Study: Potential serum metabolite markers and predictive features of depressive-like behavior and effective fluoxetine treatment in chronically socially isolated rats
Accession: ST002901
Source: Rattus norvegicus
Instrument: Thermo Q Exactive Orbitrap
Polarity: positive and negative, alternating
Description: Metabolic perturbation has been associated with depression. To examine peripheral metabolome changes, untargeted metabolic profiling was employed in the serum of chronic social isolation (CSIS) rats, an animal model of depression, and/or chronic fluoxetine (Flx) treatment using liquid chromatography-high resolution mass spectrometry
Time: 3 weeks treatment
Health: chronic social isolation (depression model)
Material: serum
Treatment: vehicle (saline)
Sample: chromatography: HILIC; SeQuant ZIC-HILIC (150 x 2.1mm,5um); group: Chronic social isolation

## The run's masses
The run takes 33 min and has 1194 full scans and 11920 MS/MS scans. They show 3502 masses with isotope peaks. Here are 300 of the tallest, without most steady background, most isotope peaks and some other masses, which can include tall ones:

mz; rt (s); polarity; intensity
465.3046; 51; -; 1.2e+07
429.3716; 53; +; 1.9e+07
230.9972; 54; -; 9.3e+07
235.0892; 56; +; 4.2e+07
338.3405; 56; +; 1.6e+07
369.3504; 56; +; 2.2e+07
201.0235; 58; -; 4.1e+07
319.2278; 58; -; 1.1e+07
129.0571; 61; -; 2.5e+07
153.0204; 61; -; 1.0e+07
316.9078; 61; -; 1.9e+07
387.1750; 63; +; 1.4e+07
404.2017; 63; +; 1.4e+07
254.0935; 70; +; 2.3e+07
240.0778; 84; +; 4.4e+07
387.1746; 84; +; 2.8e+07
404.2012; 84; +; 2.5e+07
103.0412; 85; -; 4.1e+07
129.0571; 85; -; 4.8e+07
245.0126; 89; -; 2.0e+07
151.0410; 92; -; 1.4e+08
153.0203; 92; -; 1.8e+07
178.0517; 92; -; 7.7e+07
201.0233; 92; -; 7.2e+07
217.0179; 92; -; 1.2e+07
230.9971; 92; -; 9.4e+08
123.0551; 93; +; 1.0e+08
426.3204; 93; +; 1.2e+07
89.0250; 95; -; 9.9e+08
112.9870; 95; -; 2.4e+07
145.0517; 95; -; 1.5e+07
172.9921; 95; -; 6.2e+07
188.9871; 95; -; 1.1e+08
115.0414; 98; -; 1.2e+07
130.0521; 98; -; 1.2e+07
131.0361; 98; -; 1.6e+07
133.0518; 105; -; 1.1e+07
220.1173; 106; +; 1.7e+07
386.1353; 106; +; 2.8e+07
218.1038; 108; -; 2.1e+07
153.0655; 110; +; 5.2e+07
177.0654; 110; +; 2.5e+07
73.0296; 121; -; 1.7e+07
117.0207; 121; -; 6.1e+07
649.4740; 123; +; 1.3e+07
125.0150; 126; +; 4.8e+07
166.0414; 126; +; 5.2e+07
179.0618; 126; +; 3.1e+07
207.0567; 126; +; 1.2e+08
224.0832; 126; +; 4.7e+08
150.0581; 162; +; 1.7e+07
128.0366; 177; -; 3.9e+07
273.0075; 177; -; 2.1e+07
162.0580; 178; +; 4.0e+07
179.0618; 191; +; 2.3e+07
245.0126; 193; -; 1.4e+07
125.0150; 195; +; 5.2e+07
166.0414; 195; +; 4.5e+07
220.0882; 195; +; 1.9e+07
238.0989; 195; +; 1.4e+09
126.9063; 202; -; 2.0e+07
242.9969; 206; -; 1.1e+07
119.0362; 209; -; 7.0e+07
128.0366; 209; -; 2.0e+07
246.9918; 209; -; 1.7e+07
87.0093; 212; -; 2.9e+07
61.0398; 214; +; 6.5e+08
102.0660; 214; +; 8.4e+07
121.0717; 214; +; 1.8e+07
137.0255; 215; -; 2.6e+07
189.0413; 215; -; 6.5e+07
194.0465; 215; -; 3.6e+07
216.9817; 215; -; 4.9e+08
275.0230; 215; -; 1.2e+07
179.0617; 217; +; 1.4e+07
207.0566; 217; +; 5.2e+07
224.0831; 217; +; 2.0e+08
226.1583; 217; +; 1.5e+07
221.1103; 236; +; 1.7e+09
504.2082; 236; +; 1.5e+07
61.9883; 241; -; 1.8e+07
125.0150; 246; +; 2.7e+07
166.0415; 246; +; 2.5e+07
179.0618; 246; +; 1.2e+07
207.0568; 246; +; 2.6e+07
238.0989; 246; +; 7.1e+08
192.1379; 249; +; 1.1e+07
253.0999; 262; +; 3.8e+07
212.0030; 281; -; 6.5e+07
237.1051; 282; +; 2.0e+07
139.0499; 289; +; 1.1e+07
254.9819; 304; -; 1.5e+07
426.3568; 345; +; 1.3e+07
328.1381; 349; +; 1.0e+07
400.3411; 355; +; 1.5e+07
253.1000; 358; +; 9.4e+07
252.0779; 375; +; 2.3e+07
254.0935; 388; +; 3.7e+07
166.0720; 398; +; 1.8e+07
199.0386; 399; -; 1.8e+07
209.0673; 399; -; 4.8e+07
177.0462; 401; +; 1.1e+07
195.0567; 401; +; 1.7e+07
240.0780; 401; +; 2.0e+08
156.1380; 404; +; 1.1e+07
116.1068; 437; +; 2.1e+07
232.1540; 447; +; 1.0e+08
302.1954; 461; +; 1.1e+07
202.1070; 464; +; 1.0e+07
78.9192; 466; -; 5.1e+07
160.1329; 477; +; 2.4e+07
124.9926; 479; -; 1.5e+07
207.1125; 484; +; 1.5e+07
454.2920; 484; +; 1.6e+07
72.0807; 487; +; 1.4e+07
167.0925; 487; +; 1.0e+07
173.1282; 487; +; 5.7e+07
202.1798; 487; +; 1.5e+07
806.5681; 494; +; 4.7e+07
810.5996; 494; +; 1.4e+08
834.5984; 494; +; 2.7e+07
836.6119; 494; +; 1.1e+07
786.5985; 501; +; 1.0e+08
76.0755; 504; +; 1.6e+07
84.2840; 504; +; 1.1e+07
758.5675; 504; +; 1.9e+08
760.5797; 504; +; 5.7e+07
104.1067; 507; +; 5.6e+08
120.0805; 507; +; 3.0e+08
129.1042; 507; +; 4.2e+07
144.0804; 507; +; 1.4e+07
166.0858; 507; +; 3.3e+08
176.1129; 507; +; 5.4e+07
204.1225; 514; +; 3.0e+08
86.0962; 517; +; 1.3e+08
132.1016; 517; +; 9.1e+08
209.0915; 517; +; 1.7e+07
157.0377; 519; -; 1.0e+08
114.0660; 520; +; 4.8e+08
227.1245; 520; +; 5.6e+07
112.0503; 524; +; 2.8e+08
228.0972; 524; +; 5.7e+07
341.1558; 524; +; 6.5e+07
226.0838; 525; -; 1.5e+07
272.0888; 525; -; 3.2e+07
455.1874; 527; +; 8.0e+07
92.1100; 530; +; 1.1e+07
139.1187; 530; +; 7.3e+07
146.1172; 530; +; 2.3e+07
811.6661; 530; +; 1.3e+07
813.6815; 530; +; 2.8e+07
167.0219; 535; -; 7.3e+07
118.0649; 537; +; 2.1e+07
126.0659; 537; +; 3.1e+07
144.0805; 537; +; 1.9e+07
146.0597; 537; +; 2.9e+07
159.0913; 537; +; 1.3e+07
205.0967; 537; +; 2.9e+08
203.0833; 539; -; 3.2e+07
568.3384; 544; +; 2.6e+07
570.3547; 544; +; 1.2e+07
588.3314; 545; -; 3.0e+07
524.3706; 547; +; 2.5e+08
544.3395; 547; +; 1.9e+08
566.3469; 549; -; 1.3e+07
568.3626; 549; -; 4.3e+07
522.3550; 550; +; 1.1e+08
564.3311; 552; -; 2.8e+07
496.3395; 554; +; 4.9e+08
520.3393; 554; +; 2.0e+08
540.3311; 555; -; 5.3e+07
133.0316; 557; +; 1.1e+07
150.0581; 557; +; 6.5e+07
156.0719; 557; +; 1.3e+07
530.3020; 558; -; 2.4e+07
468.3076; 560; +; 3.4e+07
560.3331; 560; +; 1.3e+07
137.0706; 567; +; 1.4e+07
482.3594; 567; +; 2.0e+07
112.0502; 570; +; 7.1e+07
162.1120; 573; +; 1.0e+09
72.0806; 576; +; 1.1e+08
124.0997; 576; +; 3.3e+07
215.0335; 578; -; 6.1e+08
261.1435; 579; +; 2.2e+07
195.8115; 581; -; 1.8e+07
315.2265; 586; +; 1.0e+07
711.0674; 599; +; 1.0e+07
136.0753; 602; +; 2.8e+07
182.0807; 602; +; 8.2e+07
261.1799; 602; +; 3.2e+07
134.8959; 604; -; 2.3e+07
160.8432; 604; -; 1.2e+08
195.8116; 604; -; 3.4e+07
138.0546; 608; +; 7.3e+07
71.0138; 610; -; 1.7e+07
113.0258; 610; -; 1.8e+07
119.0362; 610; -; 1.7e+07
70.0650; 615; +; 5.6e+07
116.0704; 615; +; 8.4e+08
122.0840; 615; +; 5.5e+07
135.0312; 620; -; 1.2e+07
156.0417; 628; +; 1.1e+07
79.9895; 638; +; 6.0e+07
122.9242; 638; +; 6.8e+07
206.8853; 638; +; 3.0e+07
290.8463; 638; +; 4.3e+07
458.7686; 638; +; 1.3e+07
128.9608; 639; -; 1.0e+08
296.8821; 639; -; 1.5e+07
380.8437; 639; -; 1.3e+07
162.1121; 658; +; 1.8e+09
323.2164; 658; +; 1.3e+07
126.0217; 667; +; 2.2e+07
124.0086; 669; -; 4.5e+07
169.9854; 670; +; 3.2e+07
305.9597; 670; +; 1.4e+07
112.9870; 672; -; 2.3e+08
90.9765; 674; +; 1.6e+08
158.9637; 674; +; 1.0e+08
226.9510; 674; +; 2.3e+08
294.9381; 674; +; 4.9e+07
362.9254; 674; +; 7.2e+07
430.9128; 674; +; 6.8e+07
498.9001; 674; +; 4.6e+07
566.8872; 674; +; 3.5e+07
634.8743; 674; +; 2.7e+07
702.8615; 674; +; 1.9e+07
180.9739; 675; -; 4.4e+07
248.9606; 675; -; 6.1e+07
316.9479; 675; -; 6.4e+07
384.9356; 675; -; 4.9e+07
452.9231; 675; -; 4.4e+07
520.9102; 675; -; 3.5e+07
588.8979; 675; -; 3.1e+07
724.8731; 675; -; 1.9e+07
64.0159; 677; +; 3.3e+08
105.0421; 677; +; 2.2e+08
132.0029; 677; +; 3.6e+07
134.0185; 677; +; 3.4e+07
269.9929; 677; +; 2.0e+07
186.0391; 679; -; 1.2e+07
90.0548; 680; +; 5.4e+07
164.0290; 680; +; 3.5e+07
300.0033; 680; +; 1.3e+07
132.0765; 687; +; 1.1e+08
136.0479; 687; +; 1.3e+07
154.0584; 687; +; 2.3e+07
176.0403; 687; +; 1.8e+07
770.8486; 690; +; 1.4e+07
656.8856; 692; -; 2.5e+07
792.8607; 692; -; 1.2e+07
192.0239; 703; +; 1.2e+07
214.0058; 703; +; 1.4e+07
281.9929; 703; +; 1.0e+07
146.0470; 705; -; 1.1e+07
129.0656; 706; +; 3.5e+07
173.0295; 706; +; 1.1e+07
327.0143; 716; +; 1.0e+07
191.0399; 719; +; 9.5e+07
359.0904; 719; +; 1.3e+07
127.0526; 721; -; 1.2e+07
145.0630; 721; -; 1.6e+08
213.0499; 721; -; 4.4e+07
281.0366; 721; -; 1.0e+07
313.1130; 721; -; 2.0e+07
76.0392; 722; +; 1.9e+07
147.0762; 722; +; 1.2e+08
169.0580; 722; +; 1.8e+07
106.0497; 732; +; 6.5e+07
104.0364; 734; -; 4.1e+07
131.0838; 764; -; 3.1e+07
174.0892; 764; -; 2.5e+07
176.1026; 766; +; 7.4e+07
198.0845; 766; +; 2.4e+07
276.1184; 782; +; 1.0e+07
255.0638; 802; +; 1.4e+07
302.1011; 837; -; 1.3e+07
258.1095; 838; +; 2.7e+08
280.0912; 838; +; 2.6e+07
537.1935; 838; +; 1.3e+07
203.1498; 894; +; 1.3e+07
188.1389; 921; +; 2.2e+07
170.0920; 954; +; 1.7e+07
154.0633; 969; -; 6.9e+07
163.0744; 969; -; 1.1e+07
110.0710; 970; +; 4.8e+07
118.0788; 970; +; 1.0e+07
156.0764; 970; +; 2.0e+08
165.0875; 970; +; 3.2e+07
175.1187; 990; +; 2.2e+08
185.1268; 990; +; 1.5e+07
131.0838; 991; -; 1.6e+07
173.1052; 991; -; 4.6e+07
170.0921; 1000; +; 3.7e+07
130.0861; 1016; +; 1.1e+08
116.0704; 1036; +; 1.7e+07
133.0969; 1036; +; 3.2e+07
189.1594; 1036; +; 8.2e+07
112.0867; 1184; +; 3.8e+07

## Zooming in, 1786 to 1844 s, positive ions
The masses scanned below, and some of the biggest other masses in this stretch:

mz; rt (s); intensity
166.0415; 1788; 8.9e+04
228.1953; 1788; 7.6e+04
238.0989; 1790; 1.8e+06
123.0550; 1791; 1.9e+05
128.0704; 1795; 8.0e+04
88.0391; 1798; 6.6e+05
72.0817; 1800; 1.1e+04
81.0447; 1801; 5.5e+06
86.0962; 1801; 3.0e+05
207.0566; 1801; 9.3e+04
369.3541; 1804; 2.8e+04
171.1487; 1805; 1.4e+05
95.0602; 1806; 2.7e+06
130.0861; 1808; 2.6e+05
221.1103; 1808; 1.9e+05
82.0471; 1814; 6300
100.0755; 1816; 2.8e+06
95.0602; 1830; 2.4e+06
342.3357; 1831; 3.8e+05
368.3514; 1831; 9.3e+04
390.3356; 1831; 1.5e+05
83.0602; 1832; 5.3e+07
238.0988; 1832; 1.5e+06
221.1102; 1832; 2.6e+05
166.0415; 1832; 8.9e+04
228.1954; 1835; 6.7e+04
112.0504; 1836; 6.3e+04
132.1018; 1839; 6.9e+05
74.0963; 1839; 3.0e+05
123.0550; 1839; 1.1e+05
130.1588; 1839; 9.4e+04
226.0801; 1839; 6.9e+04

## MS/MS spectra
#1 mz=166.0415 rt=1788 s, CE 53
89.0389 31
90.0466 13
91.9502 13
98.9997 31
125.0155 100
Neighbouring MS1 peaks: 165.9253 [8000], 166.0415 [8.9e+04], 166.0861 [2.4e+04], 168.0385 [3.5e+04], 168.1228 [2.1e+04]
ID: Composition C9H9ClN+; not identified further. Confidence 0.99. Class: Benzene and substituted derivatives.
Peak assignments: m/z 125.0155 C7H6Cl+ (loss of C2H3N); m/z 98.9997 C5H4Cl+ (loss of C4H5N); m/z 90.0466 C7H6+•; m/z 89.0389 C7H5+ (loss of C2H4ClN)

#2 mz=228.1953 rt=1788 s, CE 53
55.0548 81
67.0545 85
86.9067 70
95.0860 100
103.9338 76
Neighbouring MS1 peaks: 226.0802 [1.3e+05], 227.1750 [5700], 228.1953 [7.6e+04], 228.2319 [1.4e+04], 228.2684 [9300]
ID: Composition C13H26NO2+; not identified further. Confidence 0.98.
Peak assignments: m/z 95.0860 C7H11+ (loss of C6H15NO2); m/z 67.0545 C5H7+ (loss of C8H19NO2); m/z 55.0548 C4H7+ (loss of C9H19NO2)

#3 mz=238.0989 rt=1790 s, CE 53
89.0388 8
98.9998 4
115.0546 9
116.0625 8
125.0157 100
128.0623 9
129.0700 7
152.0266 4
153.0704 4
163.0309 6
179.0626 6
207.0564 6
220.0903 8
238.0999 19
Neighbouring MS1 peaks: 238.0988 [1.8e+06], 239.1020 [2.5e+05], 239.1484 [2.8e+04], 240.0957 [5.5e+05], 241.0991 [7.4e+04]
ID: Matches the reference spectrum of Ketamine. Formula C13H16ClNO, ion [M+H]+, structure CNC1(c2ccccc2Cl)CCCCC1=O. Stereochemistry is not determined. (Benzenoids / Benzene and substituted derivatives).
Peak assignments: m/z 238.0999 precursor; m/z 163.0309 C10H8Cl+ (loss of C3H9NO); m/z 152.0266 C8H7ClN+ (loss of C5H10O); m/z 129.0700 C10H9+ (loss of C3H8ClNO); m/z 125.0157 C7H6Cl+ chlorobenzyl; m/z 115.0546 C9H7+ (loss of C4H10ClNO); m/z 98.9998 C5H4Cl+ (loss of C8H13NO); m/z 89.0388 C7H5+ (loss of C6H12ClNO)

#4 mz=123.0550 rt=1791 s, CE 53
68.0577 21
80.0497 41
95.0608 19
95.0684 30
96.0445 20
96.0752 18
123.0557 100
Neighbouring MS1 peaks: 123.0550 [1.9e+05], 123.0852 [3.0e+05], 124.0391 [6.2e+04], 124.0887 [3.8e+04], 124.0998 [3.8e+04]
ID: Nicotinamide, NC(=O)c1cccnc1; C6H6N2O, [M+H]+. No standard was run. Confidence 0.92. Class: Pyridines and derivatives.
Ranked candidates for C6H6N2O [M+H]+: Nicotinamide, NC(=O)c1cccnc1, p=92%; something else, p=8%
Peak assignments: m/z 123.0557 precursor; m/z 96.0445 C5H6NO+ (loss of HCN); m/z 95.0608 C5H7N2+ (loss of CO); m/z 80.0497 C5H6N+ (loss of HNCO)

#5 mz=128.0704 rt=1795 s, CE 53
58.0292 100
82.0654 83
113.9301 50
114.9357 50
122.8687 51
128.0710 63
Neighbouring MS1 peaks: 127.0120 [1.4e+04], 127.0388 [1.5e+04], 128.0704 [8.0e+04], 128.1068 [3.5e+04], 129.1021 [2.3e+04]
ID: Composition C6H10NO2+; not identified further. Confidence 0.96.
Ranked candidates for C6H9NO2 [M+H]+: 2,3,4,5-tetrahydropyridine-2-carboxylic acid, O=C(O)C1CCCC=N1, p=7%; 4-Methylene-proline, C=C1CNC(C(=O)O)C1, p=3%; something else, p=90%
Peak assignments: m/z 128.0710 precursor; m/z 82.0654 C5H8N+ (loss of CH2O2); m/z 58.0292 C2H4NO+ (loss of C4H6O)

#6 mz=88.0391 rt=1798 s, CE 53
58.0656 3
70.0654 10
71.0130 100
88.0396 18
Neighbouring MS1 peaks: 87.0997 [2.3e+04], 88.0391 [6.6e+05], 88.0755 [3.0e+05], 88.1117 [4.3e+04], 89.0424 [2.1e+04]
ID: Composition C3H6NO2+; not identified further. Confidence 1.00.
Peak assignments: m/z 88.0396 precursor; m/z 71.0130 C3H3O2+ (loss of NH3)

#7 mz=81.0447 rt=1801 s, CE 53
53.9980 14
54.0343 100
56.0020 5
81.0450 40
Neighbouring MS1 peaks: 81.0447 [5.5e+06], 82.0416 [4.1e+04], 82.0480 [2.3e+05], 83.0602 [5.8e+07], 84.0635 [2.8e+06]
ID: Ion C4H5N2+, likely [M+H]+ of C4H4N2; structure open. Confidence 0.91.
Ranked candidates for C4H4N2 [M+H]+: Pyrimidine, c1cncnc1, p=37%; Pyrazine, c1cnccn1, p=22%; Pyridazine, c1ccnnc1, p=8%; something else, p=33%
Peak assignments: m/z 81.0450 precursor; m/z 54.0343 C3H4N+ (loss of HCN)

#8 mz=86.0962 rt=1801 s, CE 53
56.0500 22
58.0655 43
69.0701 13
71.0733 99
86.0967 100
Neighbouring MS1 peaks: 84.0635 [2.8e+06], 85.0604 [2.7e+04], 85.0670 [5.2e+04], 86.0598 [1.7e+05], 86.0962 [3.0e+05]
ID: Composition C5H12N+; not identified further. Confidence 1.00. Class: Organonitrogen compounds.
Peak assignments: m/z 86.0967 precursor; m/z 69.0701 C5H9+ (loss of NH3); m/z 58.0655 C3H8N+ (loss of C2H4); m/z 56.0500 C3H6N+ (loss of C2H6)

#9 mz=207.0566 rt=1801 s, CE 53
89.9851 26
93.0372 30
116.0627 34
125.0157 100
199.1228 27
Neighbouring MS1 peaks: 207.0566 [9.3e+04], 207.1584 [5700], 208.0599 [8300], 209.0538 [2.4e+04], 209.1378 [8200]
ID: Composition C12H12ClO+; not identified further. This ion alone may not settle the call. Confidence 0.97.
Peak assignments: m/z 125.0157 C7H6Cl+ (loss of C5H6O); m/z 116.0627 C9H8+•

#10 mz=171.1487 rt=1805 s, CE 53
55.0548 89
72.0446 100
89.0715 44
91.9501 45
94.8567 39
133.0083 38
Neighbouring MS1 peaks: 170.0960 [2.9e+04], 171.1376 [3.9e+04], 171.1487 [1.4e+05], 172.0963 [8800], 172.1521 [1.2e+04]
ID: Ion C9H19N2O+, likely [M+H]+ of C9H18N2O; structure open. Confidence 0.95.
Ranked candidates for C9H18N2O [M+H]+: 3-Cyclohexyl-1,1-dimethylurea, CN(C)C(=O)NC1CCCCC1, p=13%; N,N,4,4,6-pentamethyl-5,6-dihydro-1,3-oxazin-2-amine, CC1CC(C)(C)N=C(N(C)C)O1, p=11%; something else, p=76%
Peak assignments: m/z 89.0715 C3H9N2O+ (loss of C6H10); m/z 72.0446 C3H6NO+ (loss of C6H13N); m/z 55.0548 C4H7+ (loss of C5H12N2O)

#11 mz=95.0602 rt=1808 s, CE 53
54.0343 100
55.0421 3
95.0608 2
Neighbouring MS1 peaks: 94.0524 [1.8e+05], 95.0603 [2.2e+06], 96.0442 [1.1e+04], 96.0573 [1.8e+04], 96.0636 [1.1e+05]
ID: Composition C5H7N2+; not identified further. Confidence 1.00.
Peak assignments: m/z 95.0608 precursor; m/z 54.0343 C3H4N+ (loss of C2H3N)

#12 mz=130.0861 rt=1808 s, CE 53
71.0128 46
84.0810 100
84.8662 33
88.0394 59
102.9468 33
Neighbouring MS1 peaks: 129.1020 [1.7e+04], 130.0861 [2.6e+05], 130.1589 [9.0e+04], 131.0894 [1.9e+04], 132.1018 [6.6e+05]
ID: Composition C6H12NO2+; not identified further. Confidence 0.99. Class: Carboxylic acids and derivatives.
Peak assignments: m/z 88.0394 C3H6NO2+ (loss of C3H6); m/z 84.0810 C5H10N+ (loss of CH2O2); m/z 71.0128 C3H3O2+ (loss of C3H9N)

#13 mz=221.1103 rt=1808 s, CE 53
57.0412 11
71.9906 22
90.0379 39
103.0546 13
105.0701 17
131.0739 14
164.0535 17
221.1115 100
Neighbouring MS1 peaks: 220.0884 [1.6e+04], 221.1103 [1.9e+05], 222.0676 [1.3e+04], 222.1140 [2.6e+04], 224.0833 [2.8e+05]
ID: Xylazine, Cc1cccc(C)c1NC1=NCCCS1 or a close isomer (C12H16N2S, [M+H]+). Confidence 0.92. Class: Benzene and substituted derivatives.
Ranked candidates for C12H16N2S [M+H]+: Xylazine, Cc1cccc(C)c1NC1=NCCCS1, p=47%; something else, p=53%
Peak assignments: m/z 221.1115 precursor; m/z 164.0535 C9H10NS+ (loss of C3H7N); m/z 131.0739 C9H9N+•; m/z 105.0701 C8H9+ (loss of C4H8N2S); m/z 103.0546 C8H7+ (loss of C4H10N2S); m/z 90.0379 C3H8NS+ (loss of C9H9N); m/z 71.9906 C2H2NS+ (loss of C10H15N)

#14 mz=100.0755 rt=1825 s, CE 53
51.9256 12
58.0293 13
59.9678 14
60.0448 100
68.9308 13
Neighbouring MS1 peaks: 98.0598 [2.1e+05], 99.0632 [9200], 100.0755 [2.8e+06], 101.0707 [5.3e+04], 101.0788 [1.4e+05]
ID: Composition C5H10NO+; not identified further. Confidence 0.98.
Ranked candidates for C5H9NO [M+H]+: alpha-Valerolactam, CCCC1NC1=O, p=12%; 3-propan-2-ylaziridin-2-one, CC(C)C1NC1=O, p=8%; N-but-3-ynyl-N-methylhydroxylamine, C#CCCN(C)O, p=5%; something else, p=75%
Peak assignments: m/z 60.0448 C2H6NO+ (loss of C3H4); m/z 58.0293 C2H4NO+ (loss of C3H6)

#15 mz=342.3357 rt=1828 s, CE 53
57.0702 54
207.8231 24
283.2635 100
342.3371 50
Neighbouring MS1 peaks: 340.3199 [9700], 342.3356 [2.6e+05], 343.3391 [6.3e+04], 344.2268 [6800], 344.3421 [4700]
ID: Composition C21H44NO2+; not identified further. Confidence 0.98.
Peak assignments: m/z 342.3371 precursor; m/z 283.2635 C18H35O2+ (loss of C3H9N); m/z 57.0702 C4H9+

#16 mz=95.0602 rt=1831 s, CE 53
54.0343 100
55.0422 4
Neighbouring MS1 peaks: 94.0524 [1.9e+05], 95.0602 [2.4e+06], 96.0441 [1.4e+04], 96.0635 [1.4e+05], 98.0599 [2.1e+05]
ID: Composition C5H7N2+; not identified further. Confidence 0.98.
Peak assignments: m/z 54.0343 C3H4N+ (loss of C2H3N)

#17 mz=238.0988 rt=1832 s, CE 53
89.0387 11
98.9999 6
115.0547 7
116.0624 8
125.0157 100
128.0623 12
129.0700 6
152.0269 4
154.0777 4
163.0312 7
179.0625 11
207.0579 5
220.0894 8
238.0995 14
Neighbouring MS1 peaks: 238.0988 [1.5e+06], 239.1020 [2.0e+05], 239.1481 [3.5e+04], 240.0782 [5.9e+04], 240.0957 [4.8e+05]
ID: C13H16ClNO, [M+H]+: Ketamine or an isomer (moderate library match). CNC1(c2ccccc2Cl)CCCCC1=O. Compound class: Benzenoids / Benzene and substituted derivatives.
Peak assignments: m/z 238.0995 precursor; m/z 163.0312 C10H8Cl+ (loss of C3H9NO); m/z 152.0269 C8H7ClN+ (loss of C5H10O); m/z 129.0700 C10H9+ (loss of C3H8ClNO); m/z 128.0623 C10H8+•; m/z 125.0157 C7H6Cl+ (loss of C6H11NO); m/z 115.0547 C9H7+ (loss of C4H10ClNO); m/z 98.9999 C5H4Cl+ (loss of C8H13NO); m/z 89.0387 C7H5+ (loss of C6H12ClNO)

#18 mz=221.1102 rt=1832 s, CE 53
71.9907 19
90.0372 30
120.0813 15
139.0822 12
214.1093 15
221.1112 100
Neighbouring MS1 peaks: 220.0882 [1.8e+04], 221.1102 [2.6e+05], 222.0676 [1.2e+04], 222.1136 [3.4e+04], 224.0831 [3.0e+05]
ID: Xylazine, Cc1cccc(C)c1NC1=NCCCS1; C12H16N2S, [M+H]+. No standard was run. Confidence 0.96. Class: Benzene and substituted derivatives.
Ranked candidates for C12H16N2S [M+H]+: Xylazine, Cc1cccc(C)c1NC1=NCCCS1, p=96%; something else, p=4%
Peak assignments: m/z 221.1112 precursor; m/z 120.0813 C8H10N+ (loss of C4H7NS); m/z 90.0372 C3H8NS+ (loss of C9H9N); m/z 71.9907 C2H2NS+ (loss of C10H15N)

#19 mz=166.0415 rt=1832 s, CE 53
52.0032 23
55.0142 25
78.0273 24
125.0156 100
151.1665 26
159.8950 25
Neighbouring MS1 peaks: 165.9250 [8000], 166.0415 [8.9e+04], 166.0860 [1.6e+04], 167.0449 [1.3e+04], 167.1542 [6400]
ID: Composition C9H9ClN+; not identified further. A better scan would help confirm this. Much of the strong signal is not assigned to this ion.

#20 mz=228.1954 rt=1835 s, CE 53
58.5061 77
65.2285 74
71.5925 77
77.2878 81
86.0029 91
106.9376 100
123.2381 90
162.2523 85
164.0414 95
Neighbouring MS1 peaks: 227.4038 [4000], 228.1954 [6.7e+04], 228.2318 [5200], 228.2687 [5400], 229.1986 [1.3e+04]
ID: Tentative composition C13H26NO2+. Much of the strong signal is not assigned to this ion.

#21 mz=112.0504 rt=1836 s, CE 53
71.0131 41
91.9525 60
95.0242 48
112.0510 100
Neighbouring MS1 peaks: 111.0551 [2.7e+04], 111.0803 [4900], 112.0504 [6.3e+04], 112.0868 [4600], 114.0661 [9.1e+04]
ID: Tentative composition C4H6N3O+.

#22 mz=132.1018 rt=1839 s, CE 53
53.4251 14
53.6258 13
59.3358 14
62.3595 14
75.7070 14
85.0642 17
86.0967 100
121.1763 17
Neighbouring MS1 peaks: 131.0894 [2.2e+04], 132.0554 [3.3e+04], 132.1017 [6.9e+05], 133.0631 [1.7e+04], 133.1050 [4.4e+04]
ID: Composition C6H14NO2+; not identified further. Confidence 1.00. Class: Carboxylic acids and derivatives.
Peak assignments: m/z 86.0967 C5H12N+ (loss of CH2O2); m/z 85.0642 C5H9O+ (loss of CH5NO)

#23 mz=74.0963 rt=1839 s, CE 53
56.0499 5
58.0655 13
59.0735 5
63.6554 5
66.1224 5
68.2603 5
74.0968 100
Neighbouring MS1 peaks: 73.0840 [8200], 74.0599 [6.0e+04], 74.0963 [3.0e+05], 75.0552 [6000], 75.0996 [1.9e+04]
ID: Composition C4H12N+; not identified further.

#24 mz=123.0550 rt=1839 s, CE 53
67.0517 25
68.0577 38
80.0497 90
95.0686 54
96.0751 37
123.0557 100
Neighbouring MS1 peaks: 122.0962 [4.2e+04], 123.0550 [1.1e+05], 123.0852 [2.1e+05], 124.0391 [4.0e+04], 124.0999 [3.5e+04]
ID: Nicotinamide, NC(=O)c1cccnc1; C6H6N2O, [M+H]+. No standard was run. The spectrum may be mixed.

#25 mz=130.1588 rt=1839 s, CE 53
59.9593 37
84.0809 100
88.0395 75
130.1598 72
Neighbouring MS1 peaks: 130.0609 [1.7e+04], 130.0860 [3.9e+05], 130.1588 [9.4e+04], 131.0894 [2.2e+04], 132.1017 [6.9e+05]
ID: Tentative composition C8H20N+. Much of the strong signal is not assigned to this ion. The spectrum may be mixed.

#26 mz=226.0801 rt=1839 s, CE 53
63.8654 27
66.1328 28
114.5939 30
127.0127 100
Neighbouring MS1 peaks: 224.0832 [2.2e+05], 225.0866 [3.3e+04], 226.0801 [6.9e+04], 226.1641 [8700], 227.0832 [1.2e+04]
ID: Tentative composition C12H15ClNO+. What was isolated is the M+2 isotope of that ion.

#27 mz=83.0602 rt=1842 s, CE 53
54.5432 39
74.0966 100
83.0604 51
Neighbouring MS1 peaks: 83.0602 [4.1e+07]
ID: Composition C4H7N2+; not identified further. A better scan would help confirm this. Much of the strong signal is not assigned to this ion.

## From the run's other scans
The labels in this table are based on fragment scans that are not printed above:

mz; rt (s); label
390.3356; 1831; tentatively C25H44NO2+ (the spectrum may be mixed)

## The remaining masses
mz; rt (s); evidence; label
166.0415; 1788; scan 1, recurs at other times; C9H9ClN+ (perhaps background, or a peak's tail)
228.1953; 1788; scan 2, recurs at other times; C13H26NO2+ (perhaps background, or a peak's tail)
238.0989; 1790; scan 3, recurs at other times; putatively Ketamine, C13H16ClNO [M+H]+ (perhaps background, or a peak's tail)
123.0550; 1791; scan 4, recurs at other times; Nicotinamide, C6H6N2O [M+H]+ (perhaps background, or a peak's tail)
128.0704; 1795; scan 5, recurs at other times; C6H10NO2+ (perhaps background, or a peak's tail)
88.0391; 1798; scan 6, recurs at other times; C3H6NO2+ (perhaps background, or a peak's tail)
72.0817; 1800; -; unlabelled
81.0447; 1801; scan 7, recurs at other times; probably C4H4N2 [M+H]+ (perhaps background, or a peak's tail)
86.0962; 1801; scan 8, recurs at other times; C5H12N+ (perhaps background, or a peak's tail)
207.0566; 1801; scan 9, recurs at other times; probably C12H12ClO+ (perhaps background, or a peak's tail)
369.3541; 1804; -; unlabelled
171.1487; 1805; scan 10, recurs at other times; probably C9H18N2O [M+H]+ (perhaps background, or a peak's tail)
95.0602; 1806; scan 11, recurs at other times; C5H7N2+ (perhaps background, or a peak's tail)
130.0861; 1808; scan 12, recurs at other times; C6H12NO2+ (perhaps background, or a peak's tail)
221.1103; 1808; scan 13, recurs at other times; Xylazine or an isomer, C12H16N2S [M+H]+ (perhaps background, or a peak's tail)
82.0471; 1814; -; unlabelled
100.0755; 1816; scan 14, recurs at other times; C5H10NO+ (perhaps background, or a peak's tail)
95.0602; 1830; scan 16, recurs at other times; C5H7N2+ (perhaps background, or a peak's tail)
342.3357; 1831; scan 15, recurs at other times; C21H44NO2+ (perhaps background, or a peak's tail)
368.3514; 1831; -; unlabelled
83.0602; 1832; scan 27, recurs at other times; probably C4H7N2+ (the spectrum may be mixed) (perhaps background, or a peak's tail)
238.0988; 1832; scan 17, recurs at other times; tentatively Ketamine or an isomer, C13H16ClNO [M+H]+ (perhaps background, or a peak's tail)
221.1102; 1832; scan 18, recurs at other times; Xylazine, C12H16N2S [M+H]+ (perhaps background, or a peak's tail)
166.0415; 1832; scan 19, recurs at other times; probably C9H9ClN+ (the spectrum may be mixed) (perhaps background, or a peak's tail)
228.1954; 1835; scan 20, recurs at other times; tentatively C13H26NO2+ (the spectrum may be mixed) (perhaps background, or a peak's tail)
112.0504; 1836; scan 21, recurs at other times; tentatively C4H6N3O+ (perhaps background, or a peak's tail)
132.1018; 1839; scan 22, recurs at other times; C6H14NO2+ (perhaps background, or a peak's tail)
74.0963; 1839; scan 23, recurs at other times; probably C4H12N+ (perhaps background, or a peak's tail)
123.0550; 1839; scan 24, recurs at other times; likely Nicotinamide, C6H6N2O [M+H]+ (the spectrum may be mixed) (perhaps background, or a peak's tail)
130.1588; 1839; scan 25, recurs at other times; tentatively C8H20N+ (the spectrum may be mixed) (perhaps background, or a peak's tail)
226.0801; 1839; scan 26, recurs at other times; perhaps an isotope peak of C12H15ClNO+ (perhaps background, or a peak's tail)